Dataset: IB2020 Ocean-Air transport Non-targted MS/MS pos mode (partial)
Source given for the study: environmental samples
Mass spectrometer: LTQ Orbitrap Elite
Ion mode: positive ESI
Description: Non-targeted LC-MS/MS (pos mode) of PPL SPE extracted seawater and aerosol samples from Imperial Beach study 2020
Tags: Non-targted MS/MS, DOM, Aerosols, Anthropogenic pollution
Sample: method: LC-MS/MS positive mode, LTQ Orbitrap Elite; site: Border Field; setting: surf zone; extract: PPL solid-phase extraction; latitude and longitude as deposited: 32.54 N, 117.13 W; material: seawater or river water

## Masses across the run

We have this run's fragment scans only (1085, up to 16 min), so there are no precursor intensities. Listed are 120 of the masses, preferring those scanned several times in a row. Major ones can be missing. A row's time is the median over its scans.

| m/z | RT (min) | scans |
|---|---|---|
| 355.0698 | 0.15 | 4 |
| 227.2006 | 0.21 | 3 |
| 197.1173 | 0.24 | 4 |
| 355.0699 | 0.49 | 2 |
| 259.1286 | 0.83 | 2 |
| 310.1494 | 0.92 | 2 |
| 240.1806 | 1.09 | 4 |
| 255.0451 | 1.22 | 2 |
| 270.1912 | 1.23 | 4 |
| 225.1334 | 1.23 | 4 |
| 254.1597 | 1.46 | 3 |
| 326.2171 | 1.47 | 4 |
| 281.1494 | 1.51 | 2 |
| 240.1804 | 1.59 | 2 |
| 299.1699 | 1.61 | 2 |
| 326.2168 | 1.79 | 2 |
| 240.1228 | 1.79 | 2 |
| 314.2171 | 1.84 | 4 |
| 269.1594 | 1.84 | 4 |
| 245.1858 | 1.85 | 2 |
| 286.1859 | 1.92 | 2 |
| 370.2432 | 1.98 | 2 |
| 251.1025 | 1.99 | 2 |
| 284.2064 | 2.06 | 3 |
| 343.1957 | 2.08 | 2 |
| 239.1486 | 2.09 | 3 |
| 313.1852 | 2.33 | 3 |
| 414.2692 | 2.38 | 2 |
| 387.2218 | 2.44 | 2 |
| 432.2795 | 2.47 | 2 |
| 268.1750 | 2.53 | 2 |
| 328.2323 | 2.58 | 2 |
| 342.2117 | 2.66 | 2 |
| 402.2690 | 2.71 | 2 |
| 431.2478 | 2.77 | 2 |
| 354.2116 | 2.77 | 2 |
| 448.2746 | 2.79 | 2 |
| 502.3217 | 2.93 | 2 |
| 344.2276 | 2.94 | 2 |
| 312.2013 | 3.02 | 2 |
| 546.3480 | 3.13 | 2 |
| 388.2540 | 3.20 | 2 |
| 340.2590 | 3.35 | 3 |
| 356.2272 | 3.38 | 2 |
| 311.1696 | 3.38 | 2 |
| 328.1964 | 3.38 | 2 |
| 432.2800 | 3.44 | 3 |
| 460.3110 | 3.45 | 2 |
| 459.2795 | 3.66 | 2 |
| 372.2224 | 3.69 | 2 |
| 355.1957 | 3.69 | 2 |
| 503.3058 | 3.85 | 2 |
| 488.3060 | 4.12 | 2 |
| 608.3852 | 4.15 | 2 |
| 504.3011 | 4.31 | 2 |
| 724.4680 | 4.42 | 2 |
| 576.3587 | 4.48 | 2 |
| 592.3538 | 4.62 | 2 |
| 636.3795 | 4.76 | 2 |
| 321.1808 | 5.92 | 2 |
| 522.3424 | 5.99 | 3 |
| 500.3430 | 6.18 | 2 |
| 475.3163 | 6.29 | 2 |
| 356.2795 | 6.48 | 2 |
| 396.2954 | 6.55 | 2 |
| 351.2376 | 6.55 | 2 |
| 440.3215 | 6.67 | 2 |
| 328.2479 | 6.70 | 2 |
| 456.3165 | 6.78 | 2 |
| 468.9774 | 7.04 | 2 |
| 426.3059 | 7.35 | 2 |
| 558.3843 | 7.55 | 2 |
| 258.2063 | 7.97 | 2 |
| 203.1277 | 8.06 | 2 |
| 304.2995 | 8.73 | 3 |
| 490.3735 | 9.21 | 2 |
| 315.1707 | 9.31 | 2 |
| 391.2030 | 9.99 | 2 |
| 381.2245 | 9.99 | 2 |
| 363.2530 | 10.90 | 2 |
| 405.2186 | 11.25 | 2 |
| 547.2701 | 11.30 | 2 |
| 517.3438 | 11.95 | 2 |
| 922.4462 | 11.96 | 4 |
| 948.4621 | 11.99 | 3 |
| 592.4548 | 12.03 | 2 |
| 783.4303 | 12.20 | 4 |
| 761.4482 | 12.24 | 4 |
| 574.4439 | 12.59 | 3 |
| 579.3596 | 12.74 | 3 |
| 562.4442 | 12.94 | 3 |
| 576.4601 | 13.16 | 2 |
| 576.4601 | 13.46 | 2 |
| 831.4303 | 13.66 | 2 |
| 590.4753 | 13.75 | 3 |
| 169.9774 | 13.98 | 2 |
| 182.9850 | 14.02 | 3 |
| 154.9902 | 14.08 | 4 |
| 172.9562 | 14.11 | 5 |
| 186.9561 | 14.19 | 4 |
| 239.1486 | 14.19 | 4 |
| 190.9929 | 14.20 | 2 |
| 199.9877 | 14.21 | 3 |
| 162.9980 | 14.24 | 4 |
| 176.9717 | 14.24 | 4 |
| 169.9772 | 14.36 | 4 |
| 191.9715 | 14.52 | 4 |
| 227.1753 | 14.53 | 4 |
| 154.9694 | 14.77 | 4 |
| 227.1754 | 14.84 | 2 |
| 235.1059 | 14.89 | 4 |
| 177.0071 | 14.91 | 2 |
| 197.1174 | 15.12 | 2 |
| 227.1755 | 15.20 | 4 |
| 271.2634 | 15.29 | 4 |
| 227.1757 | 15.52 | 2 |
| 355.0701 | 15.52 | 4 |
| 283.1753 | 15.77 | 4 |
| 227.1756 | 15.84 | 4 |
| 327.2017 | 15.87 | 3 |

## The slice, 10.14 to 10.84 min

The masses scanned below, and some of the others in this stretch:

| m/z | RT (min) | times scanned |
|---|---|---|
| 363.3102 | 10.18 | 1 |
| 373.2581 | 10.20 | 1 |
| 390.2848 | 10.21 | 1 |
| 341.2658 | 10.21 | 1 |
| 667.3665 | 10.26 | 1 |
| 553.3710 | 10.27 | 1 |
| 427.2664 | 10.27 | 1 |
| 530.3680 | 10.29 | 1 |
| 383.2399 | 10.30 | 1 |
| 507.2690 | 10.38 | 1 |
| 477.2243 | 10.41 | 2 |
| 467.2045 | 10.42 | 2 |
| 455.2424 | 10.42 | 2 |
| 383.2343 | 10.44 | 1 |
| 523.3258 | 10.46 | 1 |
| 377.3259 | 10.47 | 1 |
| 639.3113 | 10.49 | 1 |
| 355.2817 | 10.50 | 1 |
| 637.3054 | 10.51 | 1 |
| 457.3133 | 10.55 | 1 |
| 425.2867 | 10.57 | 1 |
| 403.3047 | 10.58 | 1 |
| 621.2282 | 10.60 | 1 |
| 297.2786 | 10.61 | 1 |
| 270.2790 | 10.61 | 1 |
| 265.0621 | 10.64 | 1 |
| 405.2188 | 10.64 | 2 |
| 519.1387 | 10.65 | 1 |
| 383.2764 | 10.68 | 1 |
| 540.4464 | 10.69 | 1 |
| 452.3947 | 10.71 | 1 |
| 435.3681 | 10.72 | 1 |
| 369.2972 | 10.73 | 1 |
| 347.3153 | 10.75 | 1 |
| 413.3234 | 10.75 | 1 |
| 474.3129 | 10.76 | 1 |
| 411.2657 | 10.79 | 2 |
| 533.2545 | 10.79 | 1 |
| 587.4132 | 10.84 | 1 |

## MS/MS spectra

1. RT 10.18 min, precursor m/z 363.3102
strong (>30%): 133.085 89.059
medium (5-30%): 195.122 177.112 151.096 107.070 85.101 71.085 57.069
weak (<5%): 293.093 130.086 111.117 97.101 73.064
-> Tentatively 3,6,9,12-Tetraoxatetracosan-1-ol, CCCCCCCCCCCCOCCOCCOCCOCCO or a related isomer (C20H42O5, [M+H]+).
Peaks: 57.069 C4H9+; 71.085 C5H11+; 85.101 C6H13+; 107.070 C4H11O3+; 151.096 C6H15O4+; 195.122 C8H19O5+

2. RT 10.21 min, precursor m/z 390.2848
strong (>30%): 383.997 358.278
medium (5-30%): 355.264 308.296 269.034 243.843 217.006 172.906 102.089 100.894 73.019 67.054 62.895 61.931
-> The ion is C20H40NO6+. Another ion of the same compound would help confirm this.

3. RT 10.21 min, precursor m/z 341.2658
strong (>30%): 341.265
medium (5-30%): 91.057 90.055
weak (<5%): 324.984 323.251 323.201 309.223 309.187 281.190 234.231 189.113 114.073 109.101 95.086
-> Ion formula probably C18H38NaO4+. Another ion of the same compound would help confirm this.

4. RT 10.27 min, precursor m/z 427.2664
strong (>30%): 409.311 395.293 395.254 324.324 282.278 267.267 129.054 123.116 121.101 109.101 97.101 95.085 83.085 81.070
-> Small ions: 129.054 C6H9O3+, 123.116 C9H15+, 121.101 C9H13+, 109.101 C8H13+, 97.101 C7H13+, 95.085 C7H11+, 83.085 C6H11+, 81.070 C6H9+.

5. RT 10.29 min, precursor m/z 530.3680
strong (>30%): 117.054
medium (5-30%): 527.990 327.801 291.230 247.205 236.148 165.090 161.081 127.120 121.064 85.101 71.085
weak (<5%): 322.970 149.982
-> Tentatively CCCCCCCCCc1ccc(OCCOCCOCCOCCOCCOCC(=O)OC)cc1 or a related isomer (C28H48O8, [M+NH4]+).
Peaks: 71.085 C5H11+; 85.101 C6H13+; 117.054 C5H9O3+; 121.064 C8H9O+; 161.081 C7H13O4+; 165.090 C10H13O2+; 236.148 C10H22NO5+; 247.205 C17H27O+; 291.230 C19H31O2+
Possible structures for C28H48O8 [M+NH4]+ (probability): CCCCCCCCCc1ccc(OCCOCCOCCOCCOCCOCC(=O)OC)cc1, p=0.27; CCCCCCC(C)(C)c1ccc(OCCOCCOCCOCCOCCOCC(=O)OC)cc1 (in silico), p=0.09; other, p=0.64

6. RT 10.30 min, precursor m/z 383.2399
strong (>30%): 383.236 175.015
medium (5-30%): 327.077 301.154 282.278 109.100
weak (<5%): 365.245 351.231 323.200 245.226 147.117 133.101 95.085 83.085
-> Small ions: 133.101 C10H13+, 95.085 C7H11+, 83.085 C6H11+.

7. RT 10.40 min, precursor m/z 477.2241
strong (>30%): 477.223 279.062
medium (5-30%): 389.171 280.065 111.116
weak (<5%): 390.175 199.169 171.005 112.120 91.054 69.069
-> Tentatively CC(C)C(=O)OCC(C)(C)C(OC(=O)c1ccccc1C(=O)OCc1ccccc1)C(C)C or a related isomer (C27H34O6, [M+Na]+).
Peaks: 69.069 C5H9+; 111.116 C8H15+; 279.062 C15H12NaO4+; 389.171 C23H26NaO4+ (loss of C4H8O2); 477.223 precursor

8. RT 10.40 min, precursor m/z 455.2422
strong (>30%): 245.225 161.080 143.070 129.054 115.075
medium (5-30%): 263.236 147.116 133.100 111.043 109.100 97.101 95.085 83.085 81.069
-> Appears at about the same time as scan 7, and together they fit one molecule, C27H34O6, as [M+Na]+ there and [M+H]+ here. So this ion is probably C27H35O6+.
Peaks: 81.069 C6H9+; 83.085 C6H11+; 95.085 C7H11+; 97.101 C7H13+; 109.100 C8H13+; 111.043 C6H7O2+; 115.075 C6H11O2+; 129.054 C6H9O3+; 133.100 C10H13+; 143.070 C7H11O3+; 147.116 C11H15+; 161.080 C7H13O4+; 245.225 C18H29+

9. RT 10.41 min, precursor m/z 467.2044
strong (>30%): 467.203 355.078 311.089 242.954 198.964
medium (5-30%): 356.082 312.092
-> Formula candidates: C19H35N2O9S+ 0.13.

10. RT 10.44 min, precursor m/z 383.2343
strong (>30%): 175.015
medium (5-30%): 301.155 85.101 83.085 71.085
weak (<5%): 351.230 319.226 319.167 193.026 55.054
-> Formula candidates: C21H36O4P+ 0.87; C22H36ClO3+ 0.09. Top candidate: [M+H]+ of C21H35O4P. If C21H36O4P+: fragment formulas: 301.155 C15H26O4P+, 175.015 C6H8O4P+, 85.101 C6H13+, 83.085 C6H11+, 71.085 C5H11+.

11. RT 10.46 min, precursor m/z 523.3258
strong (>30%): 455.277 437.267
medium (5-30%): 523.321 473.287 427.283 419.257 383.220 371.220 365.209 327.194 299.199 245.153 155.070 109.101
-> Likely formula C29H46O8 ([M+H]+, ion C29H47O8+).
Peaks: 109.101 C8H13+; 155.070 C8H11O3+; 245.153 C16H21O2+; 299.199 C20H27O2+; 419.257 C28H35O3+; 427.283 C27H39O4+; 437.267 C28H37O4+; 455.277 C28H39O5+; 473.287 C28H41O6+; 523.321 precursor

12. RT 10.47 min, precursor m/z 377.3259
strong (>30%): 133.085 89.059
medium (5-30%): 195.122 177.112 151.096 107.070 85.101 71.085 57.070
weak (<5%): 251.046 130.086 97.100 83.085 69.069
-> Tentatively 2-[2-[2-(2-tridecoxyethoxy)ethoxy]ethoxy]ethanol, CCCCCCCCCCCCCOCCOCCOCCOCCO or a related isomer (C21H44O5, [M+H]+). Class: Organooxygen compounds.
Peaks: 57.070 C4H9+; 69.069 C5H9+; 71.085 C5H11+; 85.101 C6H13+; 107.070 C4H11O3+; 151.096 C6H15O4+; 195.122 C8H19O5+

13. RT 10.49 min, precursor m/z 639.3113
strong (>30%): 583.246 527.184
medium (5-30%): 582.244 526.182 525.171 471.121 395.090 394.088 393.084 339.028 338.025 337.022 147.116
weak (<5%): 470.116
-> Ion formula probably C33H51O8P2+. What was isolated is the M+2 isotope of that ion.

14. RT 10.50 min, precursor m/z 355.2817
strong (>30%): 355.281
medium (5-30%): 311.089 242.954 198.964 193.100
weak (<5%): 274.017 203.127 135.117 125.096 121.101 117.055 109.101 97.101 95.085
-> The ion is C19H40NaO4+. Another ion of the same compound would help confirm this.

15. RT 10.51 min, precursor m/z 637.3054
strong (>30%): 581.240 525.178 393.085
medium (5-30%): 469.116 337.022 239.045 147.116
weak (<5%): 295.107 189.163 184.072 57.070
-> Tentatively CC(C)(C)c1ccc(OP2(=O)OCC3(CO2)COP(=O)(Oc2ccc(C(C)(C)C)cc2C(C)(C)C)OC3)c(C(C)(C)C)c1 (C33H50O8P2, [M+H]+).
Peaks: 147.116 C11H15+; 239.045 C11H12O4P+; 337.022 C11H15O8P2+; 393.085 C15H23O8P2+; 469.116 C21H27O8P2+; 525.178 C25H35O8P2+; 581.240 C29H43O8P2+ (loss of C4H8)
Possible structures for C33H50O8P2 [M+H]+ (probability): CC(C)(C)c1ccc(OP2(=O)OCC3(CO2)COP(=O)(Oc2ccc(C(C)(C)C)cc2C(C)(C)C)OC3)c(C(C)(C)C)c1, p=0.65; other, p=0.35

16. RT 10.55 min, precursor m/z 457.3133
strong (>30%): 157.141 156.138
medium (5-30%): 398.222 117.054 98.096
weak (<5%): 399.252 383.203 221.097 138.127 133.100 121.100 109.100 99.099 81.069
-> The ion is C23H46NaO7+. Another ion of the same compound would help confirm this. Much of the strong signal is not assigned to this ion.

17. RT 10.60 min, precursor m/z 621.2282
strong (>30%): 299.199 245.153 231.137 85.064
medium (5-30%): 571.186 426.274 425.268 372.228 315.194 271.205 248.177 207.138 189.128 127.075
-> Small ions: 127.075 C7H11O2+, 85.064 C5H9O+.

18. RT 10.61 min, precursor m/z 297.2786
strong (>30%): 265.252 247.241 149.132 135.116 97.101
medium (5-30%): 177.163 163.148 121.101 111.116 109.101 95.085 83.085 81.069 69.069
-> Likely formula C19H36O2 ([M+H]+, ion C19H37O2+).
Peaks: 69.069 C5H9+; 81.069 C6H9+; 83.085 C6H11+; 95.085 C7H11+; 97.101 C7H13+; 109.101 C8H13+; 111.116 C8H15+; 121.101 C9H13+; 135.116 C10H15+; 149.132 C11H17+; 163.148 C12H19+; 247.241 C18H31+; 265.252 C18H33O+ (loss of CH4O)

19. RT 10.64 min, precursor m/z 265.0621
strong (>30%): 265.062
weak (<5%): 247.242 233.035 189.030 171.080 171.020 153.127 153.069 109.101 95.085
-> Tentatively methyl diphenyl phosphate, COP(=O)(Oc1ccccc1)Oc1ccccc1 (C13H13O4P, [M+H]+).
Peaks: 95.085 C7H11+; 153.069 C12H9+; 171.020 C7H8O3P+ (loss of C6H6O); 171.080 C12H11O+ (loss of CH3O3P); 189.030 C7H10O4P+ (loss of C6H4); 233.035 C12H10O3P+ (loss of CH4O); 265.062 precursor
Possible structures for C13H13O4P [M+H]+ (probability): methyl diphenyl phosphate, COP(=O)(Oc1ccccc1)Oc1ccccc1, p=0.50; other, p=0.50

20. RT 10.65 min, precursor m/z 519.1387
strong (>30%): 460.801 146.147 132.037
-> Reads as siloxane background ion. This scan alone may not settle the call.

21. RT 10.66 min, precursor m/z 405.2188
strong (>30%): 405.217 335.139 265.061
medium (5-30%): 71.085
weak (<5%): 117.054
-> Likely formula C23H33O4P ([M+H]+, ion C23H34O4P+). Class: Organic phosphoric acids and derivatives.
Peaks: 71.085 C5H11+; 265.061 C13H14O4P+; 335.139 C18H24O4P+ (loss of C5H10); 405.217 precursor
Possible structures for C23H33O4P [M+H]+ (probability): CCC(C)(C)c1ccc(OP(=O)(OC)Oc2ccc(C(C)(C)CC)cc2)cc1 (in silico), p=0.17; other, p=0.83

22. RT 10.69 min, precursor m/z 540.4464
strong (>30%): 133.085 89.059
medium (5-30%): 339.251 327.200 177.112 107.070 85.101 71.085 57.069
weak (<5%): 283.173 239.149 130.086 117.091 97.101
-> Tentatively CCCCCCCCCCCCCCOCCOCCOCCOCCOCCOCCOCCO or a related isomer (C28H58O8, [M+NH4]+).
Peaks: 57.069 C4H9+; 71.085 C5H11+; 85.101 C6H13+; 97.101 C7H13+; 107.070 C4H11O3+; 117.091 C6H13O2+; 327.200 C14H31O8+
Possible structures for C28H58O8 [M+NH4]+ (probability): CCCCCCCCCCCCCCOCCOCCOCCOCCOCCOCCOCCO, p=0.33; other, p=0.67

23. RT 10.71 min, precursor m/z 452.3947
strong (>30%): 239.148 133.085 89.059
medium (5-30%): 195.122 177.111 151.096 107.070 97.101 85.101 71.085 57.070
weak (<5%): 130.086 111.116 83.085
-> [M+NH4]+ of C24H50O6; probably CCCCCCCCCCCCCCOCCOCCOCCOCCOCCO or a near isomer.
Peaks: 57.070 C4H9+; 71.085 C5H11+; 83.085 C6H11+; 85.101 C6H13+; 97.101 C7H13+; 107.070 C4H11O3+; 151.096 C6H15O4+; 195.122 C8H19O5+; 239.148 C10H23O6+

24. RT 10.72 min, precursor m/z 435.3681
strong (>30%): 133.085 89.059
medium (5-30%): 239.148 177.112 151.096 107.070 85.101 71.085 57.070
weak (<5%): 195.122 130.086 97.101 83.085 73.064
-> Appears at about the same time as scan 23, and the two masses fit one molecule, C24H50O6, as [M+NH4]+ there and [M+H]+ here. Tentatively CCCCCCCCCCCCCCOCCOCCOCCOCCOCCO or a related isomer (C24H50O6, [M+H]+).
Peaks: 57.070 C4H9+; 71.085 C5H11+; 83.085 C6H11+; 85.101 C6H13+; 97.101 C7H13+; 107.070 C4H11O3+; 151.096 C6H15O4+; 195.122 C8H19O5+; 239.148 C10H23O6+

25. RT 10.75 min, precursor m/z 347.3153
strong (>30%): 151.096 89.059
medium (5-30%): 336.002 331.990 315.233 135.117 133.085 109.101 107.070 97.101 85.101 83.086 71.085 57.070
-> Tentatively 2-[2-(2-tetradecoxyethoxy)ethoxy]ethanol, CCCCCCCCCCCCCCOCCOCCOCCO or a related isomer (C20H42O4, [M+H]+). Class: Organooxygen compounds.
Peaks: 57.070 C4H9+; 71.085 C5H11+; 83.086 C6H11+; 85.101 C6H13+; 97.101 C7H13+; 107.070 C4H11O3+; 109.101 C8H13+; 135.117 C10H15+; 151.096 C6H15O4+

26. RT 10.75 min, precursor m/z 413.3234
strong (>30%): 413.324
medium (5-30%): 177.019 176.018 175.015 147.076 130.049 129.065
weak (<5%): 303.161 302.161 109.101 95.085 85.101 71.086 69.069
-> The ion is C22H46NaO5+. Another ion of the same compound would help confirm this.

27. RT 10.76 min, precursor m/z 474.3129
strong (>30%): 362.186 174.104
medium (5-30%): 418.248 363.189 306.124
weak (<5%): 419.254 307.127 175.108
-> Ion formula probably C28H45NO3P+. This scan alone may not settle the call.
Peaks: 306.124 C16H21NO3P+; 362.186 C20H29NO3P+; 418.248 C24H37NO3P+ (loss of C4H8)
Possible structures for C28H44NO3P [M+H]+ (probability): CC(C)(C)c1ccc(OP(N)(=O)Oc2ccc(C(C)(C)C)cc2C(C)(C)C)c(C(C)(C)C)c1 (in silico), p=0.11; other, p=0.89

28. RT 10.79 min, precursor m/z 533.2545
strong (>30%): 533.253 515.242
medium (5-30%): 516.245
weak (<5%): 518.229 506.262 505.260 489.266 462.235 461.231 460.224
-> Ion formula probably C33H33N4O3+.
Peaks: 461.231 C30H29N4O+ (loss of C3H4O2); 515.242 C33H31N4O2+ (loss of H2O); 533.253 precursor

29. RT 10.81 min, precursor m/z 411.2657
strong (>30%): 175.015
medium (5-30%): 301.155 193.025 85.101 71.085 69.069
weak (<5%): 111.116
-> Small ions: 85.101 C6H13+, 71.085 C5H11+, 69.069 C5H9+. Formula candidates: C23H40O4P+ 0.12.

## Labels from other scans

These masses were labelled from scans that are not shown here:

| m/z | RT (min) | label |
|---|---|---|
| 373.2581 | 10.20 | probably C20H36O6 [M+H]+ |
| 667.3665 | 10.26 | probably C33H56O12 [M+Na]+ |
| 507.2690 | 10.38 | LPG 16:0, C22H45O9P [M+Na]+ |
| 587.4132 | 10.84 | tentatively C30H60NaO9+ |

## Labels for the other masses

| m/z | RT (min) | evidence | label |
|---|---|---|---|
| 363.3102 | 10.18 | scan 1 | tentatively 3,6,9,12-Tetraoxatetracosan-1-ol or an isomer, C20H42O5 [M+H]+, usually a lab contaminant |
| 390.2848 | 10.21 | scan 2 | probably C20H40NO6+ |
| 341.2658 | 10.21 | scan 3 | tentatively C18H38NaO4+ |
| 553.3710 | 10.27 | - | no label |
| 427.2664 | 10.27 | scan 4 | no label |
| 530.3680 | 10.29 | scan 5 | tentatively CCCCCCCCCc1ccc(OCCOCCOCCOCCOCCOCC(=O)OC)cc1 or an isomer, C28H48O8 [M+NH4]+, usually a lab contaminant |
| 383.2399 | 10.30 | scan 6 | no label |
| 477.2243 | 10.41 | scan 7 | tentatively CC(C)C(=O)OCC(C)(C)C(OC(=O)c1ccccc1C(=O)OCc1ccccc1)C(C)C or an isomer, C27H34O6 [M+Na]+, usually a lab contaminant |
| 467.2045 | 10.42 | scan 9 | no label |
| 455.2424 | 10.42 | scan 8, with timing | probably [M+H]+ of the molecule that gives 477.2243 (C27H34O6), usually a lab contaminant |
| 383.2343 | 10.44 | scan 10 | no label |
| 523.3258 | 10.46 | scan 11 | probably C29H46O8 [M+H]+ |
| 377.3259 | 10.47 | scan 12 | tentatively 2-[2-[2-(2-tridecoxyethoxy)ethoxy]ethoxy]ethanol or an isomer, C21H44O5 [M+H]+, usually a lab contaminant |
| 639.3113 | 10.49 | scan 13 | perhaps an isotope peak of C33H51O8P2+ |
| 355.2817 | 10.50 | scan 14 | probably C19H40NaO4+ |
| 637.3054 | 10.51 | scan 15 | tentatively CC(C)(C)c1ccc(OP2(=O)OCC3(CO2)COP(=O)(Oc2ccc(C(C)(C)C)cc2C(C)(C)C)OC3)c(C(C)(C)C)c1, C33H50O8P2 [M+H]+, usually a lab contaminant |
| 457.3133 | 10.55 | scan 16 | probably C23H46NaO7+ (the spectrum may be mixed) |
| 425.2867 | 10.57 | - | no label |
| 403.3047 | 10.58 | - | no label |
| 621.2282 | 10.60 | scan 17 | no label |
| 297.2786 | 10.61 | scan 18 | probably C19H36O2 [M+H]+ |
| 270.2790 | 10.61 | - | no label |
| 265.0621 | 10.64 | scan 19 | tentatively methyl diphenyl phosphate, C13H13O4P [M+H]+, usually a lab contaminant |
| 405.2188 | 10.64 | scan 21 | probably C23H33O4P [M+H]+ |
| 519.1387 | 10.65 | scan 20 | probably a siloxane background ion |
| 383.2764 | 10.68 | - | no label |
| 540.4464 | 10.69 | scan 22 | tentatively CCCCCCCCCCCCCCOCCOCCOCCOCCOCCOCCOCCO or an isomer, C28H58O8 [M+NH4]+, usually a lab contaminant |
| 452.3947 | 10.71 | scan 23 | likely CCCCCCCCCCCCCCOCCOCCOCCOCCOCCO or an isomer, C24H50O6 [M+NH4]+, usually a lab contaminant |
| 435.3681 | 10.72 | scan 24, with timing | probably [M+H]+ of the molecule that gives 452.3947 (likely CCCCCCCCCCCCCCOCCOCCOCCOCCOCCO or an isomer), usually a lab contaminant |
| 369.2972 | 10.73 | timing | probably [M+Na]+ of the molecule that gives 347.3153 (tentatively 2-[2-(2-tetradecoxyethoxy)ethoxy]ethanol or an isomer), usually a lab contaminant |
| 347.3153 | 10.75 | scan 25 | tentatively 2-[2-(2-tetradecoxyethoxy)ethoxy]ethanol or an isomer, C20H42O4 [M+H]+, usually a lab contaminant |
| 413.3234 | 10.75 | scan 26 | probably C22H46NaO5+ |
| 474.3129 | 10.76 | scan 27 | tentatively C28H45NO3P+ |
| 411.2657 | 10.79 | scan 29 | no label |
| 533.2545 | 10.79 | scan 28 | tentatively C33H33N4O3+ |

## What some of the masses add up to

- At 10.41 min, 2 masses probably come from one molecule, tentatively CC(C)C(=O)OCC(C)(C)C(OC(=O)c1ccccc1C(=O)OCc1ccccc1)C(C)C or an isomer (C27H34O6), usually a lab contaminant: 477.2243 [M+Na]+ and 455.2424 [M+H]+.
- At 10.71 min, 2 masses probably come from one molecule, likely CCCCCCCCCCCCCCOCCOCCOCCOCCOCCO or an isomer (C24H50O6), usually a lab contaminant: 452.3947 [M+NH4]+ and 435.3681 [M+H]+.
- At 10.75 min, 2 masses probably come from one molecule, tentatively 2-[2-(2-tetradecoxyethoxy)ethoxy]ethanol or an isomer (C20H42O4), usually a lab contaminant: 347.3153 [M+H]+ and 369.2972 [M+Na]+.